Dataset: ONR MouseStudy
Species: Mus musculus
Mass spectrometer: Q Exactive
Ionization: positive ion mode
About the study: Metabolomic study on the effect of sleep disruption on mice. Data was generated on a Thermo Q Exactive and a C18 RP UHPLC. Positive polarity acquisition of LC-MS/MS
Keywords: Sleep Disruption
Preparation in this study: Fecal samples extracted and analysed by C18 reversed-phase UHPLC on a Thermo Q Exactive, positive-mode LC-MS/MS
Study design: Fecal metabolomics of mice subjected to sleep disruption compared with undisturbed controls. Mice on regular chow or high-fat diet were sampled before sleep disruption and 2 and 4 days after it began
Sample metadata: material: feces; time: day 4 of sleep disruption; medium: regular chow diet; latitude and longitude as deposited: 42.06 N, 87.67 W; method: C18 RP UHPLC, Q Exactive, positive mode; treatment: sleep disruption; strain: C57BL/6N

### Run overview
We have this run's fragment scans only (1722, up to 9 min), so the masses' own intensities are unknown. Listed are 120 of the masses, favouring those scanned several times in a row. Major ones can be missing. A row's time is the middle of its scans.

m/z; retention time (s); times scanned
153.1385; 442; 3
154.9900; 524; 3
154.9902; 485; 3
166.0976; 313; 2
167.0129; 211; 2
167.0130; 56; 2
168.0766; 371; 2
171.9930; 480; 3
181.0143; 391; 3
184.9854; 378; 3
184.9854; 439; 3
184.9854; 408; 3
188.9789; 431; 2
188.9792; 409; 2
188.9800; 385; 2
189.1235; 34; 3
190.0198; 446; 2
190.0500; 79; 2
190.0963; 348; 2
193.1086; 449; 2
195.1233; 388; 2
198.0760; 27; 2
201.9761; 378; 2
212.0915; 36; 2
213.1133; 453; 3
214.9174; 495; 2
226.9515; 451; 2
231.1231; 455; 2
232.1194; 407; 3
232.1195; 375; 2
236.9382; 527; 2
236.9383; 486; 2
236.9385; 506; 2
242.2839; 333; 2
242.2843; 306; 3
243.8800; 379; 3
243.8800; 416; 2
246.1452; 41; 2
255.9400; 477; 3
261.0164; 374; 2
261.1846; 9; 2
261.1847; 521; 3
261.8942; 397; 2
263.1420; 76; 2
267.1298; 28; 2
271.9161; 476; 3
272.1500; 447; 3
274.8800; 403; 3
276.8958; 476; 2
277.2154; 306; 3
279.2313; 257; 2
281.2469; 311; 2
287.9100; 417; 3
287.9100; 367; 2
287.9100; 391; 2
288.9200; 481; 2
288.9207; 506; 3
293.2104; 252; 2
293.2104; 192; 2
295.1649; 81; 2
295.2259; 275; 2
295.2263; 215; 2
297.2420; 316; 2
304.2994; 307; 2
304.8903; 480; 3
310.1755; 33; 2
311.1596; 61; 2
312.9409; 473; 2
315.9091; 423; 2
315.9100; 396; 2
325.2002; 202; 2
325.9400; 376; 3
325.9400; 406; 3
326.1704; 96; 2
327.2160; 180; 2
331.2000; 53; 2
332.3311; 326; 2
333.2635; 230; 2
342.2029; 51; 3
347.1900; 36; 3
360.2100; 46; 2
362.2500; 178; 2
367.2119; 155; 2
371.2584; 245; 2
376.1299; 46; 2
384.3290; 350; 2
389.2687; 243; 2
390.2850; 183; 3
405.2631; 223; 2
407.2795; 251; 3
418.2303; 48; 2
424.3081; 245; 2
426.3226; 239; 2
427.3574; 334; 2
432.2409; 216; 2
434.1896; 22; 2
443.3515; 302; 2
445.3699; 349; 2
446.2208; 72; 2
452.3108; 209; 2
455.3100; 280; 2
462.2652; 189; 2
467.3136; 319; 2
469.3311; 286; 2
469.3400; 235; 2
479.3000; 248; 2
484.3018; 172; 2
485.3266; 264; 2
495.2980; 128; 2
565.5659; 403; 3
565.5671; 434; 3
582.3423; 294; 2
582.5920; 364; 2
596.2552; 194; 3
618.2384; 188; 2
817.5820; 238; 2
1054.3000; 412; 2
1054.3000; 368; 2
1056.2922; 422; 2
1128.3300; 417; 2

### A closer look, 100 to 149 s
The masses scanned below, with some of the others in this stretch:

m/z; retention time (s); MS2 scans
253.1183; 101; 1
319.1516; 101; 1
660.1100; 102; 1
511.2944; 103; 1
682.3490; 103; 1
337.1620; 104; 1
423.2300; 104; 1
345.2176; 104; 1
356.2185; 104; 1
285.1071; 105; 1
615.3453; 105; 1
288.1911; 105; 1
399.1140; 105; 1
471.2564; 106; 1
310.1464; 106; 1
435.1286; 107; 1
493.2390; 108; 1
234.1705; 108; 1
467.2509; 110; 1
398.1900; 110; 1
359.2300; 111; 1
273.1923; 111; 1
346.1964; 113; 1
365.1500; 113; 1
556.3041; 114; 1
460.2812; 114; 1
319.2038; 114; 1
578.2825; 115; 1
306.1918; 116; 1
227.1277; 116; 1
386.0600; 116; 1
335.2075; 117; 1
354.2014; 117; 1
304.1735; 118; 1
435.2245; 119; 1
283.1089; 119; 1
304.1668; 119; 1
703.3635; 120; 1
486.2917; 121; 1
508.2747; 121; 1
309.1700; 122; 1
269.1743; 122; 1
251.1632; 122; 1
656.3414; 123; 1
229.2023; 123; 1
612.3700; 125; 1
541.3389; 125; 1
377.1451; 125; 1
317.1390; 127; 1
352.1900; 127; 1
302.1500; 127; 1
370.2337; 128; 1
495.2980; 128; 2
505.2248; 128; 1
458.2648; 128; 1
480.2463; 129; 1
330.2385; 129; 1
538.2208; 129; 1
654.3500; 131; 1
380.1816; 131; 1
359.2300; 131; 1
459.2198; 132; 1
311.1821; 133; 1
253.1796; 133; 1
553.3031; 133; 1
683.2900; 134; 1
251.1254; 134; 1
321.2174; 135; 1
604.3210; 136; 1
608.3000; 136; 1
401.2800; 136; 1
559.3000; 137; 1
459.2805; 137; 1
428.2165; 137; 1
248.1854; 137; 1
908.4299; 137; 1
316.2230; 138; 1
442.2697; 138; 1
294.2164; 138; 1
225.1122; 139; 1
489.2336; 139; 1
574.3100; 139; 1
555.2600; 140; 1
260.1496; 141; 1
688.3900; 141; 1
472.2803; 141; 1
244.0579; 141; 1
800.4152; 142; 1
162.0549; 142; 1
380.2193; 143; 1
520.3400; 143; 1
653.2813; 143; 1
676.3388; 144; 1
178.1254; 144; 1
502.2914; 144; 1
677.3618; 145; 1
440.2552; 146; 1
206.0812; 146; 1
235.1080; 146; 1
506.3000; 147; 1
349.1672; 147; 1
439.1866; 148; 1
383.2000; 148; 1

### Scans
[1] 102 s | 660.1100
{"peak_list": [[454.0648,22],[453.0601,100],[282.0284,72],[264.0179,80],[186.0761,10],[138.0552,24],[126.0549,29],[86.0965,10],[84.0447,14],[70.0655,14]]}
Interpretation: By mass alone: 86.0965 C5H12N+, 84.0447 C4H6NO+, 70.0655 C4H8N+. Tentative formulas, best first: C18H30NO25+, score 0.26. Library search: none.

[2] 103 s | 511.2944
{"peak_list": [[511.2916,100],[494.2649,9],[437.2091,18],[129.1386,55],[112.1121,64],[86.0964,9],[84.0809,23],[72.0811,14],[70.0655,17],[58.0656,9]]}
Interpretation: Best ion formula, uncertain: C28H39N4O5+.
Peak formulas, by exact mass:
  m/z 58.0656 C3H8N+
  m/z 70.0655 C4H8N+
  m/z 72.0811 C4H10N+
  m/z 84.0809 C5H10N+
  m/z 86.0964 C5H12N+
  m/z 112.1121 C7H14N+
  m/z 129.1386 C7H17N2+
  m/z 437.2091 C25H29N2O5+ (C3H10N2 lost)
  m/z 494.2649 C28H36N3O5+ (NH3 lost)
  m/z 511.2916 precursor

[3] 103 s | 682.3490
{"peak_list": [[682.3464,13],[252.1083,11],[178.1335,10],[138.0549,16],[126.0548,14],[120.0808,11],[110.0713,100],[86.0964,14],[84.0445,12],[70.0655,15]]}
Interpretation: Ion C29H48N9O10+, likely [M+H]+ of C29H47N9O10; structure open. Class: Polypeptides.
Peak formulas, by exact mass:
  m/z 70.0655 C4H8N+
  m/z 84.0445 C4H6NO+
  m/z 86.0964 C5H12N+
  m/z 110.0713 C5H8N3+
  m/z 120.0808 C8H10N+
  m/z 126.0548 C6H8NO2+
  m/z 138.0549 C7H8NO2+
  m/z 178.1335 C10H16N3+
  m/z 682.3464 precursor

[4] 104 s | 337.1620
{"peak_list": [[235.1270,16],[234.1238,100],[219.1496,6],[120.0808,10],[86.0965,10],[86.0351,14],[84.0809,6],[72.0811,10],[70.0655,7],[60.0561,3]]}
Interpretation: Likely metal adduct ion.

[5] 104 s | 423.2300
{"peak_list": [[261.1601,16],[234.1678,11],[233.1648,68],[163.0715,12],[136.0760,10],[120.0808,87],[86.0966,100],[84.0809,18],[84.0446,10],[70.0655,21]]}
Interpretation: By mass alone: 120.0808 C8H10N+, 86.0966 C5H12N+, 84.0809 C5H10N+, 84.0446 C4H6NO+, 70.0655 C4H8N+. Often a marker: 120.0808 (phenylalanine immonium), 86.0966 (leucine or isoleucine immonium), 84.0809 (lysine or pipecolate immonium); isomers are possible. Formula: undetermined. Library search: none.

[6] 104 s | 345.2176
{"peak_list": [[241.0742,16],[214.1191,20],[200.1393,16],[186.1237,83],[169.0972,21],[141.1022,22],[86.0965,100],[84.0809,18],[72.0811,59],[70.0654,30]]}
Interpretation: By mass alone: 86.0965 C5H12N+, 84.0809 C5H10N+, 72.0811 C4H10N+, 70.0654 C4H8N+. Often a marker: 86.0965 (leucine or isoleucine immonium), 84.0809 (lysine or pipecolate immonium), 70.0654 (proline immonium); isomers are possible. Formula: undetermined. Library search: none.

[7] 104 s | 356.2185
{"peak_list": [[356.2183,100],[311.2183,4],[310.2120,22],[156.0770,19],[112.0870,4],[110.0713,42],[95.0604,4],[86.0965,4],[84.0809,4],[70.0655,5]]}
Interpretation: Ion C17H30N3O5+, likely [M+H]+ of C17H29N3O5; structure open. Class: Carboxylic acids and derivatives.
Peak formulas, by exact mass:
  m/z 70.0655 C4H8N+
  m/z 84.0809 C5H10N+
  m/z 86.0965 C5H12N+
  m/z 95.0604 C5H7N2+
  m/z 110.0713 C5H8N3+
  m/z 112.0870 C5H10N3+
  m/z 156.0770 C6H10N3O2+
  m/z 310.2120 C16H28N3O3+ (CH2O2 lost)
  m/z 356.2183 precursor

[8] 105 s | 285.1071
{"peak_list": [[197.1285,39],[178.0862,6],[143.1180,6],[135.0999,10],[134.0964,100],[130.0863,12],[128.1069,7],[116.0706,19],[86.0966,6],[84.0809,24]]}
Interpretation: Tentative formulas, best first: C12H17N2O6+, score 0.66. Top candidate: [M+H]+ of C12H16N2O6. Assuming C12H17N2O6+: assigned product ions: 197.1285 C10H17N2O2+, 178.0862 C10H12NO2+, 134.0964 C9H12N+, 130.0863 C6H12NO2+, 128.1069 C7H14NO+, 116.0706 C5H10NO2+, 86.0966 C5H12N+, 84.0809 C5H10N+. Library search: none.

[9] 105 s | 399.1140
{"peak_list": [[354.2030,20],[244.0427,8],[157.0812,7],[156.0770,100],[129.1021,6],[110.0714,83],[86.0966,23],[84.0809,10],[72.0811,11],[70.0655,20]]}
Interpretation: By mass alone: 86.0966 C5H12N+, 84.0809 C5H10N+, 72.0811 C4H10N+, 70.0655 C4H8N+. Often a marker: 86.0966 (leucine or isoleucine immonium), 70.0655 (proline immonium); isomers are possible. Tentative formulas, best first: C15H19N4O9+, score 0.13. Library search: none.

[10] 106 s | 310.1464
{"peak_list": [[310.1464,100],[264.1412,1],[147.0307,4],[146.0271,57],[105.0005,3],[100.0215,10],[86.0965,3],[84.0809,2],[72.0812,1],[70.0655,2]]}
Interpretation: Tentative formulas, best first: C16H24NO3S+, score 0.90. Top candidate: [M+H]+ of C16H23NO3S. Assuming C16H24NO3S+: fragment formulas: 146.0271 C5H8NO2S+, 105.0005 C3H5O2S+, 100.0215 C4H6NS+, 86.0965 C5H12N+, 84.0809 C5H10N+. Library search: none.

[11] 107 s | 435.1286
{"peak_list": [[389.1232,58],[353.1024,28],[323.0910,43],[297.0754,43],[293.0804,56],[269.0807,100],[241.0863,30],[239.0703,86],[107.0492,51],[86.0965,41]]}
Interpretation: Mass differences fit CH2O2 to 389.1232. By mass alone: 86.0965 C5H12N+. Often a marker: 86.0965 (leucine or isoleucine immonium); isomers are possible. Formula: undetermined. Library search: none.

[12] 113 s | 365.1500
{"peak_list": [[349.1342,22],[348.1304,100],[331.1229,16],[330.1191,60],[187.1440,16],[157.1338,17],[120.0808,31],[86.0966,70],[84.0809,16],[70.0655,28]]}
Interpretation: By mass alone: 120.0808 C8H10N+, 86.0966 C5H12N+, 84.0809 C5H10N+, 70.0655 C4H8N+. Often a marker: 120.0808 (phenylalanine immonium), 86.0966 (leucine or isoleucine immonium), 84.0809 (lysine or pipecolate immonium); isomers are possible. Formula: undetermined. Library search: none.

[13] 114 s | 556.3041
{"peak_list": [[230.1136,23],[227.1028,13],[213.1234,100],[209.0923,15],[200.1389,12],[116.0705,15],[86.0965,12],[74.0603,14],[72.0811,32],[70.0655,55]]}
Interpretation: Ion C24H42N7O8+, likely [M+H]+ of C24H41N7O8; structure open. A better scan would help confirm this.
Peak formulas, by exact mass:
  m/z 70.0655 C4H8N+
  m/z 72.0811 C4H10N+
  m/z 74.0603 C3H8NO+
  m/z 86.0965 C5H12N+
  m/z 116.0705 C5H10NO2+
  m/z 200.1389 C9H18N3O2+
  m/z 209.0923 C10H13N2O3+
  m/z 213.1234 C10H17N2O3+
Candidates for C24H41N7O8 [M+H]+, with the chance of each:
  CCC(C)C(NC(=O)C(N)CC(N)=O)C(=O)NC(C(=O)N1CCCC1C(=O)NC(CC(N)=O)C(=O)O)C(C)C (in silico) (0.09)
  CC(C)CC(NC(=O)C(N)CC(N)=O)C(=O)NC(C(=O)N1CCCC1C(=O)NC(CC(N)=O)C(=O)O)C(C)C (in silico) (0.03)
  other (0.88)

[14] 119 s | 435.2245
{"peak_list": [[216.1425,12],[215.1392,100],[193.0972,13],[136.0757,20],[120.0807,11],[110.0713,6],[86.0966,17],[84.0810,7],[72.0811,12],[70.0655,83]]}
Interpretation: Ion C21H31N4O6+, likely [M+H]+ of C21H30N4O6; structure open. Class: Polypeptides.
Peak formulas, by exact mass:
  m/z 70.0655 C4H8N+
  m/z 72.0811 C4H10N+
  m/z 84.0810 C5H10N+
  m/z 86.0966 C5H12N+
  m/z 110.0713 C5H8N3+
  m/z 120.0807 C8H10N+
  m/z 136.0757 C8H10NO+
  m/z 193.0972 C10H13N2O2+
  m/z 215.1392 C10H19N2O3+
Candidates for C21H30N4O6 [M+H]+, with the chance of each:
  CC(C)C(NC(=O)C1CCCN1C(=O)C(Cc1ccc(O)cc1)NC(=O)CN)C(=O)O (in silico) (0.21)
  other (0.79)

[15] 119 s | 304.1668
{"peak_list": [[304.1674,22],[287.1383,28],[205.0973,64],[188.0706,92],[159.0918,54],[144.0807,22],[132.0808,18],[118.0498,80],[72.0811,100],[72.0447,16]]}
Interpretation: Tentative: Val-trp (C16H21N3O3, [M+H]+), CC(C)C(N)C(=O)NC(Cc1c[nH]c2ccccc12)C(=O)O, or a close isomer. (Organic acids and derivatives > Carboxylic acids and derivatives).
Peak formulas, by exact mass:
  m/z 72.0811 C4H10N+
  m/z 132.0808 C9H10N+
  m/z 144.0807 C10H10N+
  m/z 159.0918 C10H11N2+
  m/z 188.0706 C11H10NO2+
  m/z 205.0973 C11H13N2O2+ (C5H9NO lost)
  m/z 287.1383 C16H19N2O3+ (NH3 lost)
  m/z 304.1674 precursor

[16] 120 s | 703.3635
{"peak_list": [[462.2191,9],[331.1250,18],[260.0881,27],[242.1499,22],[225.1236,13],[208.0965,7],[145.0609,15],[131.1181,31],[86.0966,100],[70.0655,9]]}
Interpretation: Ion C29H51N8O12+, likely [M+H]+ of C29H50N8O12; structure open.
Peak formulas, by exact mass:
  m/z 70.0655 C4H8N+
  m/z 86.0966 C5H12N+
  m/z 131.1181 C6H15N2O+
  m/z 145.0609 C5H9N2O3+
  m/z 208.0965 C11H14NO3+
  m/z 225.1236 C11H17N2O3+
  m/z 242.1499 C11H20N3O3+

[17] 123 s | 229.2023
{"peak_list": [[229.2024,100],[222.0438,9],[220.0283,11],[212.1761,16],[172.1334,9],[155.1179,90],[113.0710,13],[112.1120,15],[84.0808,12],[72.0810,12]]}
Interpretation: Ion C11H25N4O+, likely [M+H]+ of C11H24N4O; structure open.
Peak formulas, by exact mass:
  m/z 72.0810 C4H10N+
  m/z 84.0808 C5H10N+
  m/z 112.1120 C7H14N+
  m/z 113.0710 C5H9N2O+
  m/z 155.1179 C8H15N2O+ (C3H10N2 lost)
  m/z 212.1761 C11H22N3O+ (NH3 lost)
  m/z 229.2024 precursor
Candidates for C11H24N4O [M+H]+, with the chance of each:
  NCCCNCCCCN1CCCNC1=O (in silico) (0.15)
  N-(3-aminopropyl)-N'-(3-isocyanatopropyl)butane-1,4-diamine, NCCCNCCCCNCCCN=C=O (0.03)
  other (0.82)

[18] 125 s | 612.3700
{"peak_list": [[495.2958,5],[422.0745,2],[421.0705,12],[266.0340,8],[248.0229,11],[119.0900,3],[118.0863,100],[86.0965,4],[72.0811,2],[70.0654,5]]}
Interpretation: By mass alone: 118.0863 C5H12NO2+, 70.0654 C4H8N+. Formula: undetermined. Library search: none.

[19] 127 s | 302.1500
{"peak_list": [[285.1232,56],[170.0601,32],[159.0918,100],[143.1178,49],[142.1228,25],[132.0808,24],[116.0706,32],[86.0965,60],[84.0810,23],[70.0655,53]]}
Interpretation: Likely trp-pro, NC(Cc1c[nH]c2ccccc12)C(=O)N1CCCC1C(=O)O or a close isomer (C16H19N3O3, [M+H]+). Class: Carboxylic acids and derivatives.
Peak formulas, by exact mass:
  m/z 70.0655 C4H8N+
  m/z 84.0810 C5H10N+
  m/z 86.0965 C5H12N+
  m/z 116.0706 C5H10NO2+
  m/z 132.0808 C9H10N+
  m/z 142.1228 C8H16NO+
  m/z 143.1178 C7H15N2O+
  m/z 159.0918 C10H11N2+
  m/z 170.0601 C11H8NO+
  m/z 285.1232 C16H17N2O3+ (NH3 lost)

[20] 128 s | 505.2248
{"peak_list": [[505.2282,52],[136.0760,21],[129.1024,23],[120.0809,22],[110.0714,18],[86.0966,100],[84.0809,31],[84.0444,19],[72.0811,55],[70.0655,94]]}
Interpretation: By mass alone: 120.0809 C8H10N+, 86.0966 C5H12N+, 84.0809 C5H10N+, 84.0444 C4H6NO+, 72.0811 C4H10N+, 70.0655 C4H8N+. Often a marker: 120.0809 (phenylalanine immonium), 86.0966 (leucine or isoleucine immonium), 84.0809 (lysine or pipecolate immonium); isomers are possible. Tentative formulas, best first: C18H37N2O14+, score 0.12. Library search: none.

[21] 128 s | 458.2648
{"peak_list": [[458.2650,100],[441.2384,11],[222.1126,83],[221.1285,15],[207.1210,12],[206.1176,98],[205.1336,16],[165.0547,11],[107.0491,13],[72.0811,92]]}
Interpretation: Ion C25H36N3O5+, likely [M+H]+ of C25H35N3O5; structure open. Class: Phenols.
Peak formulas, by exact mass:
  m/z 72.0811 C4H10N+
  m/z 107.0491 C7H7O+
  m/z 165.0547 C9H9O3+
  m/z 205.1336 C12H17N2O+
  m/z 206.1176 C12H16NO2+
  m/z 221.1285 C12H17N2O2+
  m/z 222.1126 C12H16NO3+
  m/z 441.2384 C25H33N2O5+ (NH3 lost)
  m/z 458.2650 precursor
Candidates for C25H35N3O5 [M+H]+, with the chance of each:
  NCCCCN(CCCNC(=O)CCc1ccc(O)cc1)C(=O)CCc1ccc(O)c(O)c1 (in silico) (0.10)
  NCCCCN(CCCNC(=O)CCc1ccc(O)c(O)c1)C(=O)CCc1ccc(O)cc1 (in silico) (0.06)
  other (0.84)

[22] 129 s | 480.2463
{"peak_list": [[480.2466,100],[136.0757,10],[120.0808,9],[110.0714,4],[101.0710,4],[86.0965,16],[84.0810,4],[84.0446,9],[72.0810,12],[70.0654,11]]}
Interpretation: Comes out with scan 21, and together they fit one molecule, C25H35N3O5, as [M+H]+ there and [M+Na]+ here. So this ion is probably C25H35N3NaO5+.
Peak formulas, by exact mass:
  m/z 70.0654 C4H8N+
  m/z 72.0810 C4H10N+
  m/z 84.0446 C4H6NO+
  m/z 84.0810 C5H10N+
  m/z 86.0965 C5H12N+
  m/z 101.0710 C4H9N2O+
  m/z 110.0714 C5H8N3+
  m/z 120.0808 C8H10N+
  m/z 136.0757 C8H10NO+
  m/z 480.2466 precursor

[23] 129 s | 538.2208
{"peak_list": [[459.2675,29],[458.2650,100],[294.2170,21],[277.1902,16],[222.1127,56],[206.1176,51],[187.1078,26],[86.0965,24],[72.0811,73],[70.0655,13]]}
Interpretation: Ion C25H36N3O8S+, likely [M+H]+ of C25H35N3O8S; structure open.
Peak formulas, by exact mass:
  m/z 70.0655 C4H8N+
  m/z 72.0811 C4H10N+
  m/z 86.0965 C5H12N+
  m/z 187.1078 C8H15N2O3+
  m/z 206.1176 C12H16NO2+
  m/z 222.1127 C12H16NO3+
  m/z 277.1902 C16H25N2O2+
  m/z 294.2170 C16H28N3O2+
  m/z 458.2650 C25H36N3O5+ (SO3 lost)

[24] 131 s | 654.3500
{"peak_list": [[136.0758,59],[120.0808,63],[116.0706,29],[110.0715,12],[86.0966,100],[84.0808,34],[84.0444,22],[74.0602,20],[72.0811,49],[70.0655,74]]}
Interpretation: By mass alone: 120.0808 C8H10N+, 116.0706 C5H10NO2+, 86.0966 C5H12N+, 84.0808 C5H10N+, 84.0444 C4H6NO+, 74.0602 C3H8NO+, 72.0811 C4H10N+, 70.0655 C4H8N+. Often a marker: 120.0808 (phenylalanine immonium), 86.0966 (leucine or isoleucine immonium), 84.0808 (lysine or pipecolate immonium); isomers are possible. Formula: undetermined. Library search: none.

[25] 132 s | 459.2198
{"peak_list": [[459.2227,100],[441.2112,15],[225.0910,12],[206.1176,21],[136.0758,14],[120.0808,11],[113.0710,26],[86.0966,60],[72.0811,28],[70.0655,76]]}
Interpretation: Mass differences fit H2O to 441.2112. By mass alone: 120.0808 C8H10N+, 113.0710 C5H9N2O+, 86.0966 C5H12N+, 72.0811 C4H10N+, 70.0655 C4H8N+. Often a marker: 86.0966 (leucine or isoleucine immonium), 70.0655 (proline immonium); isomers are possible. Tentative formulas, best first: C18H31N6O8+, score 0.18. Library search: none.

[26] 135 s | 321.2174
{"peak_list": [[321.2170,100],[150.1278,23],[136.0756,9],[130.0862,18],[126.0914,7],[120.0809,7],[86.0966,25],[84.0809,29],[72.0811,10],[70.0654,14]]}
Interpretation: Ion C18H29N2O3+, likely [M+H]+ of C18H28N2O3; structure open.
Peak formulas, by exact mass:
  m/z 70.0654 C4H8N+
  m/z 72.0811 C4H10N+
  m/z 84.0809 C5H10N+
  m/z 86.0966 C5H12N+
  m/z 120.0809 C8H10N+
  m/z 126.0914 C7H12NO+
  m/z 130.0862 C6H12NO2+
  m/z 136.0756 C8H10NO+
  m/z 150.1278 C10H16N+
  m/z 321.2170 precursor

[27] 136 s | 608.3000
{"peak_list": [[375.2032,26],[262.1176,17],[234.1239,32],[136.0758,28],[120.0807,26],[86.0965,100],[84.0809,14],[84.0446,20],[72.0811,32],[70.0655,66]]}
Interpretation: Ion C27H42N7O9+, likely [M+H]+ of C27H41N7O9; structure open. Class: Polypeptides.
Peak formulas, by exact mass:
  m/z 70.0655 C4H8N+
  m/z 72.0811 C4H10N+
  m/z 84.0446 C4H6NO+
  m/z 84.0809 C5H10N+
  m/z 86.0965 C5H12N+
  m/z 120.0807 C8H10N+
  m/z 136.0758 C8H10NO+
  m/z 234.1239 C12H16N3O2+

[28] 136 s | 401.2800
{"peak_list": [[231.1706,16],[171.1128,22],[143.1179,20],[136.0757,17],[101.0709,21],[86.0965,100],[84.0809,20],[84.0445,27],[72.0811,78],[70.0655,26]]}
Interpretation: Ion C19H37N4O5+, likely [M+H]+ of C19H36N4O5; structure open. Class: Polypeptides.
Peak formulas, by exact mass:
  m/z 70.0655 C4H8N+
  m/z 72.0811 C4H10N+
  m/z 84.0445 C4H6NO+
  m/z 84.0809 C5H10N+
  m/z 86.0965 C5H12N+
  m/z 101.0709 C4H9N2O+
  m/z 136.0757 C8H10NO+
  m/z 143.1179 C7H15N2O+
  m/z 171.1128 C8H15N2O2+
  m/z 231.1706 C11H23N2O3+

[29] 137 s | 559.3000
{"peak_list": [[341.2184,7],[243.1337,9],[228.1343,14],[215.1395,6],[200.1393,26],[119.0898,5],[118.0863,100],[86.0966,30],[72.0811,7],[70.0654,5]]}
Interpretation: By mass alone: 118.0863 C5H12NO2+, 86.0966 C5H12N+, 72.0811 C4H10N+, 70.0654 C4H8N+. Often a marker: 86.0966 (leucine or isoleucine immonium); isomers are possible. Formula: undetermined. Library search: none.

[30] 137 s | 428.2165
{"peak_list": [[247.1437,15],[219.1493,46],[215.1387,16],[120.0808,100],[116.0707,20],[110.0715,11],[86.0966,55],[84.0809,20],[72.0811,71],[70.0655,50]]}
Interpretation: [M+H]+ of C23H29N3O5; a weak lead is Val-Phe-Tyr, CC(C)C(N)C(=O)NC(Cc1ccccc1)C(=O)NC(Cc1ccc(O)cc1)C(=O)O or something close to it. Class: Polypeptides.
Peak formulas, by exact mass:
  m/z 70.0655 C4H8N+
  m/z 72.0811 C4H10N+
  m/z 84.0809 C5H10N+
  m/z 86.0966 C5H12N+
  m/z 110.0715 C5H8N3+
  m/z 116.0707 C5H10NO2+
  m/z 120.0808 C8H10N+
  m/z 215.1387 C10H19N2O3+
  m/z 219.1493 C13H19N2O+
  m/z 247.1437 C14H19N2O2+

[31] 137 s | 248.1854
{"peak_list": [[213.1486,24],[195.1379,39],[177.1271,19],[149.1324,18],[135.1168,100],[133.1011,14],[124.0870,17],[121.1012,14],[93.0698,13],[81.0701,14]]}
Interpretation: Ion C12H26NO4+, likely [M+NH4]+ of C12H22O4; structure open.
Peak formulas, by exact mass:
  m/z 81.0701 C6H9+
  m/z 93.0698 C7H9+
  m/z 121.1012 C9H13+
  m/z 133.1011 C10H13+
  m/z 135.1168 C10H15+
  m/z 149.1324 C11H17+
  m/z 177.1271 C12H17O+
  m/z 195.1379 C12H19O2+ (2 H2O + NH3 lost)
  m/z 213.1486 C12H21O3+ (H2O + NH3 lost)

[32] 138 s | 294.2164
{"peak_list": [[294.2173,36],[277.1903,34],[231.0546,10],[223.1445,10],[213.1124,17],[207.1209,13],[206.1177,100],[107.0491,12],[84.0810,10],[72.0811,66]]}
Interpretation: The ion is C16H28N3O2+.
Peak formulas, by exact mass:
  m/z 72.0811 C4H10N+
  m/z 84.0810 C5H10N+
  m/z 107.0491 C7H7O+
  m/z 206.1177 C12H16NO2+ (C4H12N2 lost)
  m/z 223.1445 C12H19N2O2+ (C4H9N lost)
  m/z 277.1903 C16H25N2O2+ (NH3 lost)
  m/z 294.2173 precursor

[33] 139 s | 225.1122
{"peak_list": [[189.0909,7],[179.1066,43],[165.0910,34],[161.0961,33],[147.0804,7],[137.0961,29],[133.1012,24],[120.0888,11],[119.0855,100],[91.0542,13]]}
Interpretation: The ion is C12H17O4+.
Peak formulas, by exact mass:
  m/z 91.0542 C7H7+
  m/z 119.0855 C9H11+
  m/z 133.1012 C10H13+ (C2H4O4 lost)
  m/z 137.0961 C9H13O+ (C3H4O3 lost)
  m/z 147.0804 C10H11O+ (C2H6O3 lost)
  m/z 161.0961 C11H13O+ (CH2O2 + H2O lost)
  m/z 165.0910 C10H13O2+ (C2H4O2 lost)
  m/z 179.1066 C11H15O2+ (CH2O2 lost)
  m/z 189.0909 C12H13O2+ (2 H2O lost)

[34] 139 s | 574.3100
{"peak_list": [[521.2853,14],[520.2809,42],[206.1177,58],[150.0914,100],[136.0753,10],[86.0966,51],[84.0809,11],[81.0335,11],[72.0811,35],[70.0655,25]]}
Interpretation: Mass differences fit 3 H2O to 520.2809. By mass alone: 86.0966 C5H12N+, 84.0809 C5H10N+, 72.0811 C4H10N+, 70.0655 C4H8N+. Often a marker: 86.0966 (leucine or isoleucine immonium), 70.0655 (proline immonium); isomers are possible. Formula: undetermined. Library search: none.

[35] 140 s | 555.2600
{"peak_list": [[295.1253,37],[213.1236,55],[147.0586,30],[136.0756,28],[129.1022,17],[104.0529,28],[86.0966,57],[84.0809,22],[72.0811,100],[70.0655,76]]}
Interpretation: By mass alone: 86.0966 C5H12N+, 84.0809 C5H10N+, 72.0811 C4H10N+, 70.0655 C4H8N+. Often a marker: 86.0966 (leucine or isoleucine immonium), 84.0809 (lysine or pipecolate immonium), 70.0655 (proline immonium); isomers are possible. Formula: undetermined. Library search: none.

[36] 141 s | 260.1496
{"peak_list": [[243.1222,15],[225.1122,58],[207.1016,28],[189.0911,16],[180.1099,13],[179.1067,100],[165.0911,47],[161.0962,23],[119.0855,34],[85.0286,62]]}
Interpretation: Level 3: CAR 5:1;O | C12H21NO5 | [M+H]+. The places of the oxygens and of any double bond are not determined.
Peak formulas, by exact mass:
  m/z 85.0286 C4H5O2+
  m/z 119.0855 C9H11+
  m/z 161.0962 C11H13O+
  m/z 165.0911 C10H13O2+
  m/z 179.1067 C11H15O2+
  m/z 189.0911 C12H13O2+
  m/z 207.1016 C12H15O3+ (2 H2O + NH3 lost)
  m/z 225.1122 C12H17O4+ (H2O + NH3 lost)
  m/z 243.1222 C12H19O5+ (NH3 lost)

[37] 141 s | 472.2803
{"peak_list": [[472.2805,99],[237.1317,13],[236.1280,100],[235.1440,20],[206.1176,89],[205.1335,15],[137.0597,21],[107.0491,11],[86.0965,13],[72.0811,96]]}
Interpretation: Ion C26H38N3O5+, likely [M+H]+ of C26H37N3O5; structure open. Class: Phenols.
Peak formulas, by exact mass:
  m/z 72.0811 C4H10N+
  m/z 86.0965 C5H12N+
  m/z 107.0491 C7H7O+
  m/z 137.0597 C8H9O2+
  m/z 205.1335 C12H17N2O+
  m/z 206.1176 C12H16NO2+
  m/z 235.1440 C13H19N2O2+
  m/z 236.1280 C13H18NO3+
  m/z 472.2805 precursor
Candidates for C26H37N3O5 [M+H]+, with the chance of each:
  COc1cc(CCC(=O)NCCCN(CCCCN)C(=O)CCc2ccc(O)cc2)ccc1O (in silico) (0.12)
  COc1cc(CCC(=O)N(CCCCN)CCCNC(=O)CCc2ccc(O)cc2)ccc1O (in silico) (0.05)
  other (0.83)

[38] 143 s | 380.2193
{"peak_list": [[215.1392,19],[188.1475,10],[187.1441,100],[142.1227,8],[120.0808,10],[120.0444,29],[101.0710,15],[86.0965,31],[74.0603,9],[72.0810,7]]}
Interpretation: Ion C19H30N3O5+, likely [M+H]+ of C19H29N3O5; structure open. Class: Polypeptides.
Peak formulas, by exact mass:
  m/z 72.0810 C4H10N+
  m/z 74.0603 C3H8NO+
  m/z 86.0965 C5H12N+
  m/z 101.0710 C4H9N2O+
  m/z 120.0444 C7H6NO+
  m/z 120.0808 C8H10N+
  m/z 142.1227 C8H16NO+
  m/z 187.1441 C9H19N2O2+
  m/z 215.1392 C10H19N2O3+
Candidates for C19H29N3O5 [M+H]+, with the chance of each:
  Thr-Ile-Phe, CCC(C)C(NC(=O)C(N)C(C)O)C(=O)NC(Cc1ccccc1)C(=O)O (0.44)
  Thr-Leu-Phe, CC(C)CC(NC(=O)C(N)C(C)O)C(=O)NC(Cc1ccccc1)C(=O)O (0.07)
  other (0.49)

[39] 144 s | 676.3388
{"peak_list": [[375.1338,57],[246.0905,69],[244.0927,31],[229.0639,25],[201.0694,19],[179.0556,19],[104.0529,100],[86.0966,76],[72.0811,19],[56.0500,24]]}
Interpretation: Best ion formula, uncertain: C28H50N7O10S+. A better scan would help confirm this.
Peak formulas, by exact mass:
  m/z 56.0500 C3H6N+
  m/z 72.0811 C4H10N+
  m/z 86.0966 C5H12N+
  m/z 104.0529 C4H10NS+

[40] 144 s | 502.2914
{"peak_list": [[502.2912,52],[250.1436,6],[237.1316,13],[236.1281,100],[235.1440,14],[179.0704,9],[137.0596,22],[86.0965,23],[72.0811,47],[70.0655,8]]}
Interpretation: Ion C27H40N3O6+, likely [M+H]+ of C27H39N3O6; structure open. Class: Phenols.
Peak formulas, by exact mass:
  m/z 70.0655 C4H8N+
  m/z 72.0811 C4H10N+
  m/z 86.0965 C5H12N+
  m/z 137.0596 C8H9O2+
  m/z 179.0704 C10H11O3+
  m/z 235.1440 C13H19N2O2+
  m/z 236.1281 C13H18NO3+
  m/z 250.1436 C14H20NO3+
  m/z 502.2912 precursor
Candidates for C27H39N3O6 [M+H]+, with the chance of each:
  COc1cc(CCC(=O)NCCCCNCCCNC(=O)CCc2ccc(O)c(OC)c2)ccc1O (in silico) (0.07)
  COc1cc(CCC(=O)NCCCN(CCCCN)C(=O)CCc2ccc(O)c(OC)c2)ccc1O (in silico) (0.03)
  other (0.90)

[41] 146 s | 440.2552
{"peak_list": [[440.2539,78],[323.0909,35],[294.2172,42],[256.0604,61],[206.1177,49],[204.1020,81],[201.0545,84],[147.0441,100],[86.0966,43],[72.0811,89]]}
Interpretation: Ion C25H34N3O4+, likely [M+H]+ of C25H33N3O4; structure open.
Peak formulas, by exact mass:
  m/z 72.0811 C4H10N+
  m/z 86.0966 C5H12N+
  m/z 147.0441 C9H7O2+
  m/z 201.0545 C12H9O3+
  m/z 204.1020 C12H14NO2+
  m/z 206.1177 C12H16NO2+
  m/z 256.0604 C14H10NO4+
  m/z 294.2172 C16H28N3O2+
  m/z 440.2539 precursor
Candidates for C25H33N3O4 [M+H]+, with the chance of each:
  O=C(C=Cc1ccc(O)cc1)NCCCNCCCCNC(=O)CCc1ccc(O)cc1 (in silico) (0.09)
  NCCCCN(CCCNC(=O)C=Cc1ccc(O)cc1)C(=O)CCc1ccc(O)cc1 (in silico) (0.03)
  other (0.88)

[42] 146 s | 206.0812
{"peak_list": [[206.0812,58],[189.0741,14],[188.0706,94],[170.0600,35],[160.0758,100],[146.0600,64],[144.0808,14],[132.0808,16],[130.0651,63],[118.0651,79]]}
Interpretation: Indolelactic acid, C11H11NO3, [M+H]+, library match (level 2). SMILES O=C(O)C(O)Cc1c[nH]c2ccccc12. (Organoheterocyclic compounds / Indoles and derivatives).
Peak formulas, by exact mass:
  m/z 118.0651 C8H8N+ (piece *c1c[nH]c2ccccc12)
  m/z 130.0651 C9H8N+ indolylmethyl (quinolinium)
  m/z 132.0808 C9H10N+ (piece *Cc1c[nH]c2ccccc12)
  m/z 144.0808 C10H10N+ (CH2O3 lost)
  m/z 146.0600 C9H8NO+ (C2H4O2 lost)
  m/z 160.0758 C10H10NO+ (CH2O2 lost)
  m/z 170.0600 C11H8NO+ (2 H2O lost)
  m/z 188.0706 C11H10NO2+ (H2O lost)
  m/z 206.0812 precursor

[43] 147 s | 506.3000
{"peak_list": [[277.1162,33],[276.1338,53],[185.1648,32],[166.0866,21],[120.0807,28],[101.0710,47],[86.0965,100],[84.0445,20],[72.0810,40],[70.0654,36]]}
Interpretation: Ion C25H40N5O6+, likely [M+H]+ of C25H39N5O6; structure open. Class: Polypeptides.
Peak formulas, by exact mass:
  m/z 70.0654 C4H8N+
  m/z 72.0810 C4H10N+
  m/z 84.0445 C4H6NO+
  m/z 86.0965 C5H12N+
  m/z 101.0710 C4H9N2O+
  m/z 120.0807 C8H10N+
  m/z 166.0866 C9H12NO2+
  m/z 185.1648 C10H21N2O+
  m/z 276.1338 C14H18N3O3+
  m/z 277.1162 C9H17N4O6+
Candidates for C25H39N5O6 [M+H]+, with the chance of each:
  CCC(C)C(N)C(=O)NC(C(=O)NC(CCC(N)=O)C(=O)NC(Cc1ccccc1)C(=O)O)C(C)C (in silico) (0.15)
  other (0.85)

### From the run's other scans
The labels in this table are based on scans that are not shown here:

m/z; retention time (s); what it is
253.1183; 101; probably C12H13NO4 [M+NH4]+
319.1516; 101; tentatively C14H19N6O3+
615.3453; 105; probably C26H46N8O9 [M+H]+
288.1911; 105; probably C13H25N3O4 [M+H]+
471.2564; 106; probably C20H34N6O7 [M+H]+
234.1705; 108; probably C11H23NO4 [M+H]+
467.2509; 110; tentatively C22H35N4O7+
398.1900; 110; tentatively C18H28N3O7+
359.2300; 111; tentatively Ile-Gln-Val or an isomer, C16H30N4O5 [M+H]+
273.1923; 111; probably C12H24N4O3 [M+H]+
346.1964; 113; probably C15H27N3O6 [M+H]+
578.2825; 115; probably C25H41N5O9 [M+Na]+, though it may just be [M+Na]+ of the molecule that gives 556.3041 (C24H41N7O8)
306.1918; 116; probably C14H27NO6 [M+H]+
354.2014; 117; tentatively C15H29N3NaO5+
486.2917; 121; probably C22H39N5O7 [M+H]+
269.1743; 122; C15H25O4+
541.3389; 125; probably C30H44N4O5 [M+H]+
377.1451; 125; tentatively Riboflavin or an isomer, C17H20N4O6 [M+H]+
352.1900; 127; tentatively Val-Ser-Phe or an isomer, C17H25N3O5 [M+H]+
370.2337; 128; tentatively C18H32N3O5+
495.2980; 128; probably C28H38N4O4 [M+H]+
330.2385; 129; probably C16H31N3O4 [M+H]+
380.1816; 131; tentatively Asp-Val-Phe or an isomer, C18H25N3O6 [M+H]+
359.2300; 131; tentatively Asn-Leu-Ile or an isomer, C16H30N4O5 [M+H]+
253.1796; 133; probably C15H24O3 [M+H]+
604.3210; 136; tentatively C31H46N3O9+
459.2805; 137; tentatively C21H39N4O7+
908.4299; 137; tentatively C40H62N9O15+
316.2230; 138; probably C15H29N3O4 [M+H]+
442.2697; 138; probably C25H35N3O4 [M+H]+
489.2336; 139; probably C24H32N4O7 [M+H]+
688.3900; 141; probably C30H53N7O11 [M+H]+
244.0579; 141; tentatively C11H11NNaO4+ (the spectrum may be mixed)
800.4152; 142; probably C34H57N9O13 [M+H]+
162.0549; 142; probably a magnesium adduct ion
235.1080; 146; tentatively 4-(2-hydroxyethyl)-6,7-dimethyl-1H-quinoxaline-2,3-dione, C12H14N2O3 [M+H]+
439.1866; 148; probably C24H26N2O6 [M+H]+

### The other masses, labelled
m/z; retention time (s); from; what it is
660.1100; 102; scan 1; not assigned
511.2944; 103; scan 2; tentatively C28H39N4O5+
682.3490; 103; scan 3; probably C29H47N9O10 [M+H]+
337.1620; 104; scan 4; probably a metal adduct ion
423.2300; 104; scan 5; not assigned
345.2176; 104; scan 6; not assigned
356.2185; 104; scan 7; probably C17H29N3O5 [M+H]+
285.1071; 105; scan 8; not assigned
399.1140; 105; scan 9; not assigned
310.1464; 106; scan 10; not assigned
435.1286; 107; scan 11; not assigned
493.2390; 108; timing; probably [M+Na]+ of the molecule that gives 471.2564 (C20H34N6O7)
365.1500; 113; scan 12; not assigned
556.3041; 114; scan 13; probably C24H41N7O8 [M+H]+
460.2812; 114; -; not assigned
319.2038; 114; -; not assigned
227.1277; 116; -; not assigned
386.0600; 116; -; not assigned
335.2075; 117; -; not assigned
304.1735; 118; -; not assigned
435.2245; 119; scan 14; probably C21H30N4O6 [M+H]+
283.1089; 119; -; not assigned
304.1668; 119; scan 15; tentatively Val-trp or an isomer, C16H21N3O3 [M+H]+
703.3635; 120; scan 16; probably C29H50N8O12 [M+H]+
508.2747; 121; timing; probably [M+Na]+ of the molecule that gives 486.2917 (C22H39N5O7)
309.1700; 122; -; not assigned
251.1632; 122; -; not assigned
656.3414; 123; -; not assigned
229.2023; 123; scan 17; probably C11H24N4O [M+H]+
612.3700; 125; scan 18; not assigned
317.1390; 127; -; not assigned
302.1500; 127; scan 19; likely trp-pro or an isomer, C16H19N3O3 [M+H]+
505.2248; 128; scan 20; not assigned
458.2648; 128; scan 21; probably C25H35N3O5 [M+H]+
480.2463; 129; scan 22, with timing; probably [M+Na]+ of the molecule that gives 458.2648 (C25H35N3O5)
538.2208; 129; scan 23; probably C25H35N3O8S [M+H]+
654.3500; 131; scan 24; not assigned
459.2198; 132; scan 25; not assigned
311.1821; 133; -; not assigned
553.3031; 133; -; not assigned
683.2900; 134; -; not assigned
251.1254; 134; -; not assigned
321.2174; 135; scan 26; probably C18H28N2O3 [M+H]+
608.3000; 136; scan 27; probably C27H41N7O9 [M+H]+
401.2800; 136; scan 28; probably C19H36N4O5 [M+H]+
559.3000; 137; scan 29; not assigned
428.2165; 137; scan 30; tentatively Val-Phe-Tyr or an isomer, C23H29N3O5 [M+H]+
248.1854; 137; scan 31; probably C12H22O4 [M+NH4]+
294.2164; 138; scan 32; C16H28N3O2+
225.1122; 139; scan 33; C12H17O4+
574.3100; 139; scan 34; not assigned
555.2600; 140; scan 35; not assigned
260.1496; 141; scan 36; CAR 5:1;O, C12H21NO5 [M+H]+
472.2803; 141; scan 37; probably C26H37N3O5 [M+H]+
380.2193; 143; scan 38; probably C19H29N3O5 [M+H]+
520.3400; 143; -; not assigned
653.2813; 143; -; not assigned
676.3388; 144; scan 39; tentatively C28H50N7O10S+
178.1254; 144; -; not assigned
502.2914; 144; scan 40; probably C27H39N3O6 [M+H]+
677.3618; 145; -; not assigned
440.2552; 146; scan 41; probably C25H33N3O4 [M+H]+
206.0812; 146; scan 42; putatively Indolelactic acid, C11H11NO3 [M+H]+
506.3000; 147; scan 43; probably C25H39N5O6 [M+H]+
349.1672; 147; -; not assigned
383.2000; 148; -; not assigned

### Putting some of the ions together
- At 106 s, 2 masses probably come from one molecule, C20H34N6O7: 471.2564 [M+H]+ and 493.2390 [M+Na]+.
- At 121 s, 2 masses probably come from one molecule, C22H39N5O7: 486.2917 [M+H]+ and 508.2747 [M+Na]+.
- At 128 s, 2 masses probably come from one molecule, C25H35N3O5: 458.2648 [M+H]+ and 480.2463 [M+Na]+.